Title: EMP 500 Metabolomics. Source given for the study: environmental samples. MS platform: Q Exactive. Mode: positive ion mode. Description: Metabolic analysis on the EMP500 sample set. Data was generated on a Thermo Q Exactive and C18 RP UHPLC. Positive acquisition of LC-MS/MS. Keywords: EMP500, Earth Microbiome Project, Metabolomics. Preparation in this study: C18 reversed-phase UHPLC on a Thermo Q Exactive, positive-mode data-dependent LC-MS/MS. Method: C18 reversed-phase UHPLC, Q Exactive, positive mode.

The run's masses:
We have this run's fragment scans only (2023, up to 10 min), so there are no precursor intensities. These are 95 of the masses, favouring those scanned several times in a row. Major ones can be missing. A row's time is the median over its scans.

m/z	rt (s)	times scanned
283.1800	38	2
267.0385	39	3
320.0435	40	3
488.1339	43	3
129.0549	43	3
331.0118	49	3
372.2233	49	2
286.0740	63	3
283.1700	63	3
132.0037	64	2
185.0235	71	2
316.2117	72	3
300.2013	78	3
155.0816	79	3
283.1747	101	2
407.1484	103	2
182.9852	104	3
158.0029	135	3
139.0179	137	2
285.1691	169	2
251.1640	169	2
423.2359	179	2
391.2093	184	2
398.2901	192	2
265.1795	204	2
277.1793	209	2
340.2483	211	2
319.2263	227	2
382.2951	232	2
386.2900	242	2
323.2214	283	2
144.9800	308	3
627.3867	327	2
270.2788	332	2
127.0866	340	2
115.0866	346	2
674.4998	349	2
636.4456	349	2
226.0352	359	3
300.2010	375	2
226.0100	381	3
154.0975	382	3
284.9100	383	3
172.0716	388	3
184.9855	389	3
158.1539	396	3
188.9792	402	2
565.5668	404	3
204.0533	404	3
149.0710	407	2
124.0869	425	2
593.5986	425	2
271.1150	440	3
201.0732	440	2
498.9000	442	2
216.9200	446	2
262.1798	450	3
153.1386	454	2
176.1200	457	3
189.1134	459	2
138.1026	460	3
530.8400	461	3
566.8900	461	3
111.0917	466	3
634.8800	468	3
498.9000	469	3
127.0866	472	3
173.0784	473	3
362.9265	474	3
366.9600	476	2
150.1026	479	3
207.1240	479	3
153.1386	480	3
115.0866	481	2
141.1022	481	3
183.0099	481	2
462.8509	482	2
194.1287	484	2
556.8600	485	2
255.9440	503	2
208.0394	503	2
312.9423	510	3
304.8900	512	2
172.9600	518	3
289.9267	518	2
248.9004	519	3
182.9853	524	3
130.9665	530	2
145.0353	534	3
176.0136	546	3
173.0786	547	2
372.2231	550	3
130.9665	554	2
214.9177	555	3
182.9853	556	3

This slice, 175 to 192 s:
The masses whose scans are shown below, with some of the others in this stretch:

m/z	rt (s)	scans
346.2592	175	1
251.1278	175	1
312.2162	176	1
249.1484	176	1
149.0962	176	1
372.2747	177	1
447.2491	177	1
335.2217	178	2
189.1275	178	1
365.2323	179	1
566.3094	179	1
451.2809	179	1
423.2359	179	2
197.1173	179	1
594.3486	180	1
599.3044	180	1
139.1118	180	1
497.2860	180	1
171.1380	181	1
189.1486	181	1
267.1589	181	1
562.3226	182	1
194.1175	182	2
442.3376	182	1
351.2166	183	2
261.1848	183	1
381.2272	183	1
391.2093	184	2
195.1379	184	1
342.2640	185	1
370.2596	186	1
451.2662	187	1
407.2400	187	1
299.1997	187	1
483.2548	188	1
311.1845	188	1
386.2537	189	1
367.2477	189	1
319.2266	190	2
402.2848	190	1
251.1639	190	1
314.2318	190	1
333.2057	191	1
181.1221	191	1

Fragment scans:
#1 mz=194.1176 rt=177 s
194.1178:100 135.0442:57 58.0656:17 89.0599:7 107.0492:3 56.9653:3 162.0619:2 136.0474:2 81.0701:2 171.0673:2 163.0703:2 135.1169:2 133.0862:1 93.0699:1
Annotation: The ion is C11H16NO2+.
Annotated peaks:
  m/z 58.0656 C3H8N+
  m/z 107.0492 C7H7O+ loss of C4H9NO
  m/z 135.0442 C8H7O2+ loss of C3H9N
  m/z 194.1178 C11H16NO2+ (precursor)
Ranked candidates for C11H16NO2 [M]+:
  (4-carboxyphenyl)methyl-trimethylazanium, C[N+](C)(C)Cc1ccc(C(=O)O)cc1, p=0.15
  something else, p=0.85

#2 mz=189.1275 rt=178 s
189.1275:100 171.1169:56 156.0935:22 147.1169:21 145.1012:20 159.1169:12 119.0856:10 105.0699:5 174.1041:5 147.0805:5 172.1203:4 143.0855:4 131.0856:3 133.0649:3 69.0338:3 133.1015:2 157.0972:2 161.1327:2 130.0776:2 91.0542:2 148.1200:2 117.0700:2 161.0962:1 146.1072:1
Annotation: The ion is C13H17O+.
Annotated peaks:
  m/z 69.0338 C4H5O+
  m/z 105.0699 C8H9+ loss of C5H8O
  m/z 119.0856 C9H11+ loss of C4H6O
  m/z 131.0856 C10H11+ loss of C3H6O
  m/z 133.0649 C9H9O+ loss of C4H8
  m/z 143.0855 C11H11+ loss of C2H6O
  m/z 145.1012 C11H13+ loss of C2H4O
  m/z 147.0805 C10H11O+ loss of C3H6
  m/z 147.1169 C11H15+ loss of C2H2O
  m/z 156.0935 C12H12+•
  m/z 159.1169 C12H15+ loss of CH2O
  m/z 171.1169 C13H15+ loss of H2O
  m/z 189.1275 C13H17O+ (precursor)

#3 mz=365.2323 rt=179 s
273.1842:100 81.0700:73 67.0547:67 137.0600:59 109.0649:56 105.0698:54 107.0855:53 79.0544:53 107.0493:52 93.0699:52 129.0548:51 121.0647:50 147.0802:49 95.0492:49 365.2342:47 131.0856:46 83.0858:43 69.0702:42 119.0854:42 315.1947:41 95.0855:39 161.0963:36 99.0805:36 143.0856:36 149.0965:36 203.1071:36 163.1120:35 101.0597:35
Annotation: The ion is C21H33O5+.
Annotated peaks:
  m/z 67.0547 C5H7+
  m/z 69.0702 C5H9+
  m/z 79.0544 C6H7+
  m/z 81.0700 C6H9+
  m/z 83.0858 C6H11+
  m/z 93.0699 C7H9+
  m/z 95.0492 C6H7O+
  m/z 95.0855 C7H11+
  m/z 99.0805 C6H11O+
  m/z 101.0597 C5H9O2+
  m/z 105.0698 C8H9+
  m/z 107.0493 C7H7O+
  m/z 107.0855 C8H11+
  m/z 109.0649 C7H9O+
  m/z 119.0854 C9H11+
  m/z 121.0647 C8H9O+
  m/z 129.0548 C6H9O3+
  m/z 131.0856 C10H11+
  m/z 137.0600 C8H9O2+
  m/z 143.0856 C11H11+
  m/z 147.0802 C10H11O+
  m/z 149.0965 C10H13O+
  m/z 161.0963 C11H13O+
  m/z 163.1120 C11H15O+
  m/z 203.1071 C13H15O2+
  m/z 273.1842 C18H25O2+ loss of C3H8O3
  m/z 315.1947 C20H27O3+
  m/z 365.2342 C21H33O5+ (precursor)

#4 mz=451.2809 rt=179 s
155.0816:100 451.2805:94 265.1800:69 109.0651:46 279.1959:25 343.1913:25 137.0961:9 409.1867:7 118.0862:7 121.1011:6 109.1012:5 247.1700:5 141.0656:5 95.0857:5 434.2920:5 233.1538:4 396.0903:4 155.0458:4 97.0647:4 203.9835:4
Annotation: Tentative composition C24H39N2O6+. A better scan would help confirm this.
Annotated peaks:
  m/z 95.0857 C7H11+
  m/z 109.0651 C7H9O+
  m/z 109.1012 C8H13+
  m/z 118.0862 C5H12NO2+
  m/z 121.1011 C9H13+
  m/z 137.0961 C9H13O+
  m/z 141.0656 C6H9N2O2+
  m/z 155.0458 C6H7N2O3+
  m/z 155.0816 C7H11N2O2+
  m/z 233.1538 C15H21O2+
  m/z 247.1700 C16H23O2+
  m/z 265.1800 C16H25O3+
  m/z 279.1959 C17H27O3+
  m/z 343.1913 C21H27O4+
  m/z 451.2805 C24H39N2O6+ (precursor)
Ranked candidates:
  CCOC1OC(C(=O)NCC2CC2)=CC(c2ccccc2)C1CCOCCOCCO as [M+NH4]+, p=0.11
  COCN1CC(OC(=O)COc2ccc(C(CC(C)C)C(C)C)cc2)CN(COC)C1=O as [M+H]+, p=0.04
  something else, p=0.85

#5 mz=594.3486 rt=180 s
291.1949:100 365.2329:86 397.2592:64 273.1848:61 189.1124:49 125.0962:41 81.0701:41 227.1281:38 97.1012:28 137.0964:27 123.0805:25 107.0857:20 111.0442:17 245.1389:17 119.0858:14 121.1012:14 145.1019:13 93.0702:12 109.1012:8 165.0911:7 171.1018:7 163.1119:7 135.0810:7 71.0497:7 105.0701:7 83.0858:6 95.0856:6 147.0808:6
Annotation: Ion C28H52NO12+, likely [M+NH4]+ of C28H48O12; structure open.
Annotated peaks:
  m/z 71.0497 C4H7O+
  m/z 81.0701 C6H9+
  m/z 83.0858 C6H11+
  m/z 93.0702 C7H9+
  m/z 95.0856 C7H11+
  m/z 97.1012 C7H13+
  m/z 105.0701 C8H9+
  m/z 107.0857 C8H11+
  m/z 109.1012 C8H13+
  m/z 111.0442 C6H7O2+
  m/z 119.0858 C9H11+
  m/z 121.1012 C9H13+
  m/z 123.0805 C8H11O+
  m/z 125.0962 C8H13O+
  m/z 135.0810 C9H11O+
  m/z 137.0964 C9H13O+
  m/z 145.1019 C11H13+
  m/z 147.0808 C10H11O+
  m/z 163.1119 C11H15O+
  m/z 165.0911 C10H13O2+
  m/z 171.1018 C9H15O3+
  m/z 189.1124 C9H17O4+
  m/z 227.1281 C12H19O4+
  m/z 245.1389 C12H21O5+
  m/z 273.1848 C18H25O2+
  m/z 291.1949 C18H27O3+
  m/z 397.2592 C22H37O6+

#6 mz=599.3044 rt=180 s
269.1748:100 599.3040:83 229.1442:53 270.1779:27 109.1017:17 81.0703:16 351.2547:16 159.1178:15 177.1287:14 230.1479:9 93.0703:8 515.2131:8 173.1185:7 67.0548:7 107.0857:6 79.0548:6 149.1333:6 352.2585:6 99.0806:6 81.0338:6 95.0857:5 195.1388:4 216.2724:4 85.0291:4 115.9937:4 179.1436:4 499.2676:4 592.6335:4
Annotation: Appears at about the same time as scan 5, and together they fit one molecule, C28H48O12, as [M+NH4]+ there and [M+Na]+ here. That would make the ion C28H48NaO12+.
Annotated peaks:
  m/z 67.0548 C5H7+
  m/z 79.0548 C6H7+
  m/z 81.0338 C5H5O+
  m/z 81.0703 C6H9+
  m/z 85.0291 C4H5O2+
  m/z 93.0703 C7H9+
  m/z 95.0857 C7H11+
  m/z 99.0806 C6H11O+
  m/z 107.0857 C8H11+
  m/z 109.1017 C8H13+
  m/z 149.1333 C11H17+
  m/z 159.1178 C12H15+
  m/z 173.1185 C9H17O3+
  m/z 177.1287 C12H17O+
  m/z 179.1436 C12H19O+
  m/z 195.1388 C12H19O2+
  m/z 229.1442 C12H21O4+
  m/z 269.1748 C15H25O4+
  m/z 351.2547 C21H35O4+
  m/z 515.2131 C22H36NaO12+ loss of C6H12
  m/z 599.3040 C28H48NaO12+ (precursor)

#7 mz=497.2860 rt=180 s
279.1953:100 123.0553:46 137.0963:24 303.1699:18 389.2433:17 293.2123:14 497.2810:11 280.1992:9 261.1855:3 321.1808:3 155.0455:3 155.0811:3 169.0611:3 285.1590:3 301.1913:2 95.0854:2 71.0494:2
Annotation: Tentative formulas, best first: C25H41N2O8+, score 0.15. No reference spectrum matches.

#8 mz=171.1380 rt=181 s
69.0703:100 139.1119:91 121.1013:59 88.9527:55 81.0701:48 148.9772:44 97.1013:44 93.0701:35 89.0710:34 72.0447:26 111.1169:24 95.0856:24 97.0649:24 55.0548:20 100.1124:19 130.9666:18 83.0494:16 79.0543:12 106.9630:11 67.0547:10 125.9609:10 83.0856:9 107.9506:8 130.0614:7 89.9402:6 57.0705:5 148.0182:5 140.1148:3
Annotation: Ion C10H19O2+, likely [M+H]+ of C10H18O2; structure open.
Annotated peaks:
  m/z 55.0548 C4H7+
  m/z 57.0705 C4H9+
  m/z 67.0547 C5H7+
  m/z 69.0703 C5H9+
  m/z 79.0543 C6H7+
  m/z 81.0701 C6H9+ loss of C4H10O2
  m/z 83.0494 C5H7O+ loss of C5H12O
  m/z 83.0856 C6H11+ loss of C4H8O2
  m/z 93.0701 C7H9+
  m/z 95.0856 C7H11+ loss of C3H8O2
  m/z 97.0649 C6H9O+ loss of C4H10O
  m/z 97.1013 C7H13+ loss of C3H6O2
  m/z 111.1169 C8H15+ loss of C2H4O2
  m/z 121.1013 C9H13+
  m/z 139.1119 C9H15O+ loss of CH4O

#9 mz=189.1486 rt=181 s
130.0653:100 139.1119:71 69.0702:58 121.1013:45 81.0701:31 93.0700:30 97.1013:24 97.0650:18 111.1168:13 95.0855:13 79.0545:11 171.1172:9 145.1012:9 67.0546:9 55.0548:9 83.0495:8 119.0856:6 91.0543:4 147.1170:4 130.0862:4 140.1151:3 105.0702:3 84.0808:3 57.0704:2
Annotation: Ion C10H21O3+, likely [M+H]+ of C10H20O3; structure open. Class: Fatty Acyls.
Annotated peaks:
  m/z 55.0548 C4H7+
  m/z 67.0546 C5H7+
  m/z 69.0702 C5H9+
  m/z 79.0545 C6H7+
  m/z 81.0701 C6H9+
  m/z 83.0495 C5H7O+
  m/z 91.0543 C7H7+
  m/z 93.0700 C7H9+
  m/z 95.0855 C7H11+
  m/z 97.0650 C6H9O+
  m/z 97.1013 C7H13+ loss of C3H8O3
  m/z 111.1168 C8H15+ loss of C2H6O3
  m/z 119.0856 C9H11+
  m/z 121.1013 C9H13+
  m/z 139.1119 C9H15O+
Ranked candidates for C10H20O3 [M+H]+:
  Methyl 9-hydroxynonanoate, COC(=O)CCCCCCCCO, p=0.29
  something else, p=0.71

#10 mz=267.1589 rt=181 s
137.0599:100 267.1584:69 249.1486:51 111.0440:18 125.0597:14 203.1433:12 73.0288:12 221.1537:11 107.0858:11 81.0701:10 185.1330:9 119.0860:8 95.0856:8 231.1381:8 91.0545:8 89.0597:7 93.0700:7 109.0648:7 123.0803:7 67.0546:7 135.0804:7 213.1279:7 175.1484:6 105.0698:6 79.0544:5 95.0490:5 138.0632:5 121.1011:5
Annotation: The ion is C15H23O4+.
Annotated peaks:
  m/z 67.0546 C5H7+
  m/z 73.0288 C3H5O2+
  m/z 79.0544 C6H7+
  m/z 81.0701 C6H9+
  m/z 91.0545 C7H7+
  m/z 93.0700 C7H9+
  m/z 95.0490 C6H7O+
  m/z 95.0856 C7H11+
  m/z 105.0698 C8H9+
  m/z 107.0858 C8H11+
  m/z 109.0648 C7H9O+
  m/z 111.0440 C6H7O2+
  m/z 119.0860 C9H11+
  m/z 121.1011 C9H13+
  m/z 123.0803 C8H11O+
  m/z 125.0597 C7H9O2+
  m/z 135.0804 C9H11O+
  m/z 137.0599 C8H9O2+
  m/z 175.1484 C13H19+ loss of C2H4O4
  m/z 185.1330 C14H17+
  m/z 203.1433 C14H19O+ loss of CH2O2 + H2O
  m/z 213.1279 C15H17O+ loss of 3 H2O
  m/z 221.1537 C14H21O2+ loss of CH2O2
  m/z 231.1381 C15H19O2+ loss of 2 H2O
  m/z 249.1486 C15H21O3+ loss of H2O
  m/z 267.1584 C15H23O4+ (precursor)

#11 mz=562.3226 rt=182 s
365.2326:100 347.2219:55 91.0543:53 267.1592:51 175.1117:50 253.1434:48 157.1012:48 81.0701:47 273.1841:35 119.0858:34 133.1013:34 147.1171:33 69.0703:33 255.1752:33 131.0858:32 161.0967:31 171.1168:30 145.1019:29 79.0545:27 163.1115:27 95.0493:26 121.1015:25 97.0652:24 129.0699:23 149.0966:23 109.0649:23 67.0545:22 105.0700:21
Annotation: Ion C27H48NO11+, likely [M+NH4]+ of C27H44O11; structure open. A better scan would help confirm this.
Annotated peaks:
  m/z 67.0545 C5H7+
  m/z 69.0703 C5H9+
  m/z 79.0545 C6H7+
  m/z 81.0701 C6H9+
  m/z 91.0543 C7H7+
  m/z 95.0493 C6H7O+
  m/z 97.0652 C6H9O+
  m/z 105.0700 C8H9+
  m/z 109.0649 C7H9O+
  m/z 119.0858 C9H11+
  m/z 121.1015 C9H13+
  m/z 129.0699 C10H9+
  m/z 131.0858 C10H11+
  m/z 133.1013 C10H13+
  m/z 145.1019 C11H13+
  m/z 147.1171 C11H15+
  m/z 149.0966 C10H13O+
  m/z 157.1012 C12H13+
  m/z 161.0967 C11H13O+
  m/z 163.1115 C11H15O+
  m/z 171.1168 C13H15+
  m/z 175.1117 C12H15O+
  m/z 253.1434 C14H21O4+
  m/z 255.1752 C18H23O+
  m/z 267.1592 C15H23O4+
  m/z 273.1841 C18H25O2+
  m/z 365.2326 C21H33O5+

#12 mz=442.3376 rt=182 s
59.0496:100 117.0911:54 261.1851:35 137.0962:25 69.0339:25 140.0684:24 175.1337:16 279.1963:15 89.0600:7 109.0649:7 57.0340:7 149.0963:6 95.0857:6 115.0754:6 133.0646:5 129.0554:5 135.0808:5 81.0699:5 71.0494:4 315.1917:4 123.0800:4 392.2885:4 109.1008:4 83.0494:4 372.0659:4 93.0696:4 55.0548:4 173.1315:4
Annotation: [M+NH4]+ of C21H44O8, probably PPG (7), CC(O)COC(C)COC(C)COC(C)COC(C)COC(C)COC(C)CO. Class: Organooxygen compounds.
Annotated peaks:
  m/z 57.0340 C3H5O+
  m/z 59.0496 C3H7O+
  m/z 69.0339 C4H5O+
  m/z 71.0494 C4H7O+
  m/z 81.0699 C6H9+
  m/z 83.0494 C5H7O+
  m/z 89.0600 C4H9O2+ (piece *COC(C)CO)
  m/z 95.0857 C7H11+
  m/z 109.0649 C7H9O+
  m/z 109.1008 C8H13+
  m/z 115.0754 C6H11O2+
  m/z 117.0911 C6H13O2+
  m/z 123.0800 C8H11O+
  m/z 129.0554 C6H9O3+
  m/z 133.0646 C9H9O+
  m/z 135.0808 C9H11O+
  m/z 137.0962 C9H13O+
  m/z 149.0963 C10H13O+
  m/z 175.1337 C9H19O3+
Ranked candidates for C21H44O8 [M+NH4]+:
  PPG (7), CC(O)COC(C)COC(C)COC(C)COC(C)COC(C)COC(C)CO, p=0.82
  something else, p=0.18

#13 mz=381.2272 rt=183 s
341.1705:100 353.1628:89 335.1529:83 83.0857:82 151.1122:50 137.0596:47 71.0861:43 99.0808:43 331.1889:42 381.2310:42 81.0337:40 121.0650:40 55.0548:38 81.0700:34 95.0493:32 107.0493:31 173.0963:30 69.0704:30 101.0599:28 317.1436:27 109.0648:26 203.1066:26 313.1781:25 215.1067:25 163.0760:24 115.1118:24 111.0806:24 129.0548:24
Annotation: The ion is C21H33O6+. A better scan would help confirm this.
Annotated peaks:
  m/z 55.0548 C4H7+
  m/z 69.0704 C5H9+
  m/z 71.0861 C5H11+
  m/z 81.0337 C5H5O+
  m/z 81.0700 C6H9+
  m/z 83.0857 C6H11+
  m/z 95.0493 C6H7O+
  m/z 99.0808 C6H11O+
  m/z 101.0599 C5H9O2+
  m/z 107.0493 C7H7O+
  m/z 109.0648 C7H9O+
  m/z 111.0806 C7H11O+
  m/z 115.1118 C7H15O+
  m/z 121.0650 C8H9O+
  m/z 129.0548 C6H9O3+
  m/z 137.0596 C8H9O2+
  m/z 151.1122 C10H15O+
  m/z 163.0760 C10H11O2+
  m/z 173.0963 C12H13O+
  m/z 203.1066 C13H15O2+
  m/z 313.1781 C20H25O3+
  m/z 331.1889 C20H27O4+
  m/z 381.2310 C21H33O6+ (precursor)

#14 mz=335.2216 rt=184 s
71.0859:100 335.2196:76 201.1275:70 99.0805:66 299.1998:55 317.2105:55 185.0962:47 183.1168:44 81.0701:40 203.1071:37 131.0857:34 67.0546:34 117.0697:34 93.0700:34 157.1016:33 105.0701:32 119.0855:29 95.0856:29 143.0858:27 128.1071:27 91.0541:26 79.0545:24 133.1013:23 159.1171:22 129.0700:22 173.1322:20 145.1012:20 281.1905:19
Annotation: The ion is C20H31O4+.
Annotated peaks:
  m/z 67.0546 C5H7+
  m/z 71.0859 C5H11+
  m/z 79.0545 C6H7+
  m/z 81.0701 C6H9+
  m/z 91.0541 C7H7+
  m/z 93.0700 C7H9+
  m/z 95.0856 C7H11+
  m/z 99.0805 C6H11O+
  m/z 105.0701 C8H9+
  m/z 117.0697 C9H9+
  m/z 119.0855 C9H11+
  m/z 129.0700 C10H9+
  m/z 131.0857 C10H11+
  m/z 133.1013 C10H13+
  m/z 143.0858 C11H11+
  m/z 145.1012 C11H13+
  m/z 157.1016 C12H13+
  m/z 159.1171 C12H15+
  m/z 173.1322 C13H17+
  m/z 183.1168 C14H15+
  m/z 201.1275 C14H17O+
  m/z 203.1071 C13H15O2+
  m/z 281.1905 C20H25O+ loss of 3 H2O
  m/z 299.1998 C20H27O2+ loss of 2 H2O
  m/z 317.2105 C20H29O3+ loss of H2O
  m/z 335.2196 C20H31O4+ (precursor)
Ranked candidates for C20H32O5 [M+H-H2O]+:
  13,14-dihydro-15-keto Prostaglandin E2, CCCCCC(=O)CCC1C(O)CC(=O)C1CC=CCCCC(=O)O, p=0.11
  CCCCCC(=O)C=CC1CC(O)C(=O)C1CCCCCCC(=O)O, p=0.03
  something else, p=0.86

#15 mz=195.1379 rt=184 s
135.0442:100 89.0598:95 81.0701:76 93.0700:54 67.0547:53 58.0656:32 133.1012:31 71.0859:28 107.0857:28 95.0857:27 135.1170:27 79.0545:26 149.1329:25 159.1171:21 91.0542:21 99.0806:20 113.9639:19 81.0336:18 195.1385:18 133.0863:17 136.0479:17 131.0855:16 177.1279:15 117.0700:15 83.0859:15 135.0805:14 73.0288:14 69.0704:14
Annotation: The ion is C12H19O2+.
Annotated peaks:
  m/z 67.0547 C5H7+
  m/z 69.0704 C5H9+
  m/z 71.0859 C5H11+
  m/z 73.0288 C3H5O2+
  m/z 79.0545 C6H7+
  m/z 81.0336 C5H5O+
  m/z 81.0701 C6H9+
  m/z 83.0859 C6H11+
  m/z 91.0542 C7H7+
  m/z 93.0700 C7H9+
  m/z 95.0857 C7H11+
  m/z 99.0806 C6H11O+ loss of C6H8O
  m/z 107.0857 C8H11+ loss of C4H8O2
  m/z 117.0700 C9H9+
  m/z 131.0855 C10H11+
  m/z 133.1012 C10H13+ loss of C2H6O2
  m/z 135.0805 C9H11O+ loss of C3H8O
  m/z 135.1170 C10H15+ loss of C2H4O2
  m/z 149.1329 C11H17+ loss of CH2O2
  m/z 159.1171 C12H15+ loss of 2 H2O
  m/z 177.1279 C12H17O+ loss of H2O
  m/z 195.1385 C12H19O2+ (precursor)

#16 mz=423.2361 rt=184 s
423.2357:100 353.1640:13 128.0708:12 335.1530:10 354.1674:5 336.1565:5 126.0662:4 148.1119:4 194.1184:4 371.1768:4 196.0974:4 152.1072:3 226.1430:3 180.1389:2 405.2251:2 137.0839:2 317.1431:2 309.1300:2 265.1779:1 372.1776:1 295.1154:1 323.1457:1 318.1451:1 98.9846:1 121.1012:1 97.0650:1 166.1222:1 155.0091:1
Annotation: Tentative composition C21H36NaO7+. Another ion of the same compound would help confirm this.

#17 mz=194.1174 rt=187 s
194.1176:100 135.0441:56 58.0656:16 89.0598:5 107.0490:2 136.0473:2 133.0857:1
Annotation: Ion C11H16NO2+, likely [M]+ of C11H16NO2; structure open.
Annotated peaks:
  m/z 58.0656 C3H8N+
  m/z 107.0490 C7H7O+ loss of C4H9NO
  m/z 135.0441 C8H7O2+ loss of C3H9N
  m/z 194.1176 C11H16NO2+ (precursor)
Ranked candidates for C11H16NO2 [M]+:
  (4-carboxyphenyl)methyl-trimethylazanium, C[N+](C)(C)Cc1ccc(C(=O)O)cc1, p=0.57
  (3-carboxyphenyl)methyl-trimethylazanium, C[N+](C)(C)Cc1cccc(C(=O)O)c1, p=0.06
  something else, p=0.37

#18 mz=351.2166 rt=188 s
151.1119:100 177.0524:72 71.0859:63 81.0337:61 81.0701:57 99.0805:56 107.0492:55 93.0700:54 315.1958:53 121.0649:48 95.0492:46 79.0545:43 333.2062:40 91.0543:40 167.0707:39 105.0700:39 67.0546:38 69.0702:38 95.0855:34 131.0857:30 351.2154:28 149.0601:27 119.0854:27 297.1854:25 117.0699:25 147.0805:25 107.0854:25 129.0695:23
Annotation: Ion C20H31O5+, likely [M+H]+ of C20H30O5; structure open.
Annotated peaks:
  m/z 67.0546 C5H7+
  m/z 69.0702 C5H9+
  m/z 71.0859 C5H11+
  m/z 79.0545 C6H7+
  m/z 81.0337 C5H5O+
  m/z 81.0701 C6H9+
  m/z 91.0543 C7H7+
  m/z 93.0700 C7H9+
  m/z 95.0492 C6H7O+
  m/z 95.0855 C7H11+
  m/z 99.0805 C6H11O+
  m/z 105.0700 C8H9+
  m/z 107.0492 C7H7O+
  m/z 107.0854 C8H11+
  m/z 117.0699 C9H9+
  m/z 119.0854 C9H11+
  m/z 121.0649 C8H9O+
  m/z 129.0695 C10H9+
  m/z 131.0857 C10H11+
  m/z 147.0805 C10H11O+
  m/z 149.0601 C9H9O2+
  m/z 151.1119 C10H15O+
  m/z 167.0707 C9H11O3+
  m/z 297.1854 C20H25O2+ loss of 3 H2O
  m/z 315.1958 C20H27O3+ loss of 2 H2O
  m/z 333.2062 C20H29O4+ loss of H2O
  m/z 351.2154 C20H31O5+ (precursor)

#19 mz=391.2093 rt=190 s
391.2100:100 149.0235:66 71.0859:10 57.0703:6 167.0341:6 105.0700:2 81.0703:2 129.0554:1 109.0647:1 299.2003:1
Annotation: Ion C20H32NaO6+, likely [M+Na]+ of C20H32O6; structure open. A better scan would help confirm this.
Annotated peaks:
  m/z 57.0703 C4H9+
  m/z 71.0859 C5H11+
  m/z 149.0235 C8H5O3+
  m/z 167.0341 C8H7O4+
  m/z 391.2100 C20H32NaO6+ (precursor)

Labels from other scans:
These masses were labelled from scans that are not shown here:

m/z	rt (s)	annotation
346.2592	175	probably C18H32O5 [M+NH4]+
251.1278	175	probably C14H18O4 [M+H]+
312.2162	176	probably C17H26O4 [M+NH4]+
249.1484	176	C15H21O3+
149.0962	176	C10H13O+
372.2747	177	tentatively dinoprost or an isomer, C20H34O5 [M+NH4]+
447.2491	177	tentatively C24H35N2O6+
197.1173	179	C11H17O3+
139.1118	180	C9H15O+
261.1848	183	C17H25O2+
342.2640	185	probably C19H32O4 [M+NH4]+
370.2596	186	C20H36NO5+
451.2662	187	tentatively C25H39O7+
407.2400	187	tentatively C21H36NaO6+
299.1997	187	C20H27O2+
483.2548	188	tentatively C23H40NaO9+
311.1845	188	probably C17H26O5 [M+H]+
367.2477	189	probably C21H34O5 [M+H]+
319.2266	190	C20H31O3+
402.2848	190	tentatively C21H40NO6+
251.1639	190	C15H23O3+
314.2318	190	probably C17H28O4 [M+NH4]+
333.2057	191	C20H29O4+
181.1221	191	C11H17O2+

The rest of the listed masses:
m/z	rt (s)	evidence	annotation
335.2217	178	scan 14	C20H31O4+
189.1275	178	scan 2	C13H17O+
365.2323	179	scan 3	C21H33O5+
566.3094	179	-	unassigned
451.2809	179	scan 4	tentatively C24H39N2O6+
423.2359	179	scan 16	tentatively C21H36NaO7+
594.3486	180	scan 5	probably C28H48O12 [M+NH4]+
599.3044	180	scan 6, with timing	probably [M+Na]+ of the molecule that gives 594.3486 (C28H48O12)
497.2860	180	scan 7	unassigned
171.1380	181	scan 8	probably C10H18O2 [M+H]+
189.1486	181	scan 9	probably C10H20O3 [M+H]+
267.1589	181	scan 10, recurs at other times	C15H23O4+ (perhaps background, or a peak's tail)
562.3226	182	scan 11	probably C27H44O11 [M+NH4]+
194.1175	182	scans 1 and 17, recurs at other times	probably C11H16NO2 [M]+ (perhaps background, or a peak's tail)
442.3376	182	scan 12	likely PPG (7), C21H44O8 [M+NH4]+, usually a lab contaminant
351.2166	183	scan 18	probably C20H30O5 [M+H]+
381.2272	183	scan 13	probably C21H33O6+
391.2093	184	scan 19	probably C20H32O6 [M+Na]+
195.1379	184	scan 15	C12H19O2+
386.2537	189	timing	probably [M+NH4]+ of the molecule that gives 391.2093 (C20H32O6)

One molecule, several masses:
- At 180 s, 2 masses probably come from one molecule, C28H48O12: 594.3486 [M+NH4]+ and 599.3044 [M+Na]+.
- At 184 s, 2 masses probably come from one molecule, C20H32O6: 391.2093 [M+Na]+ and 386.2537 [M+NH4]+.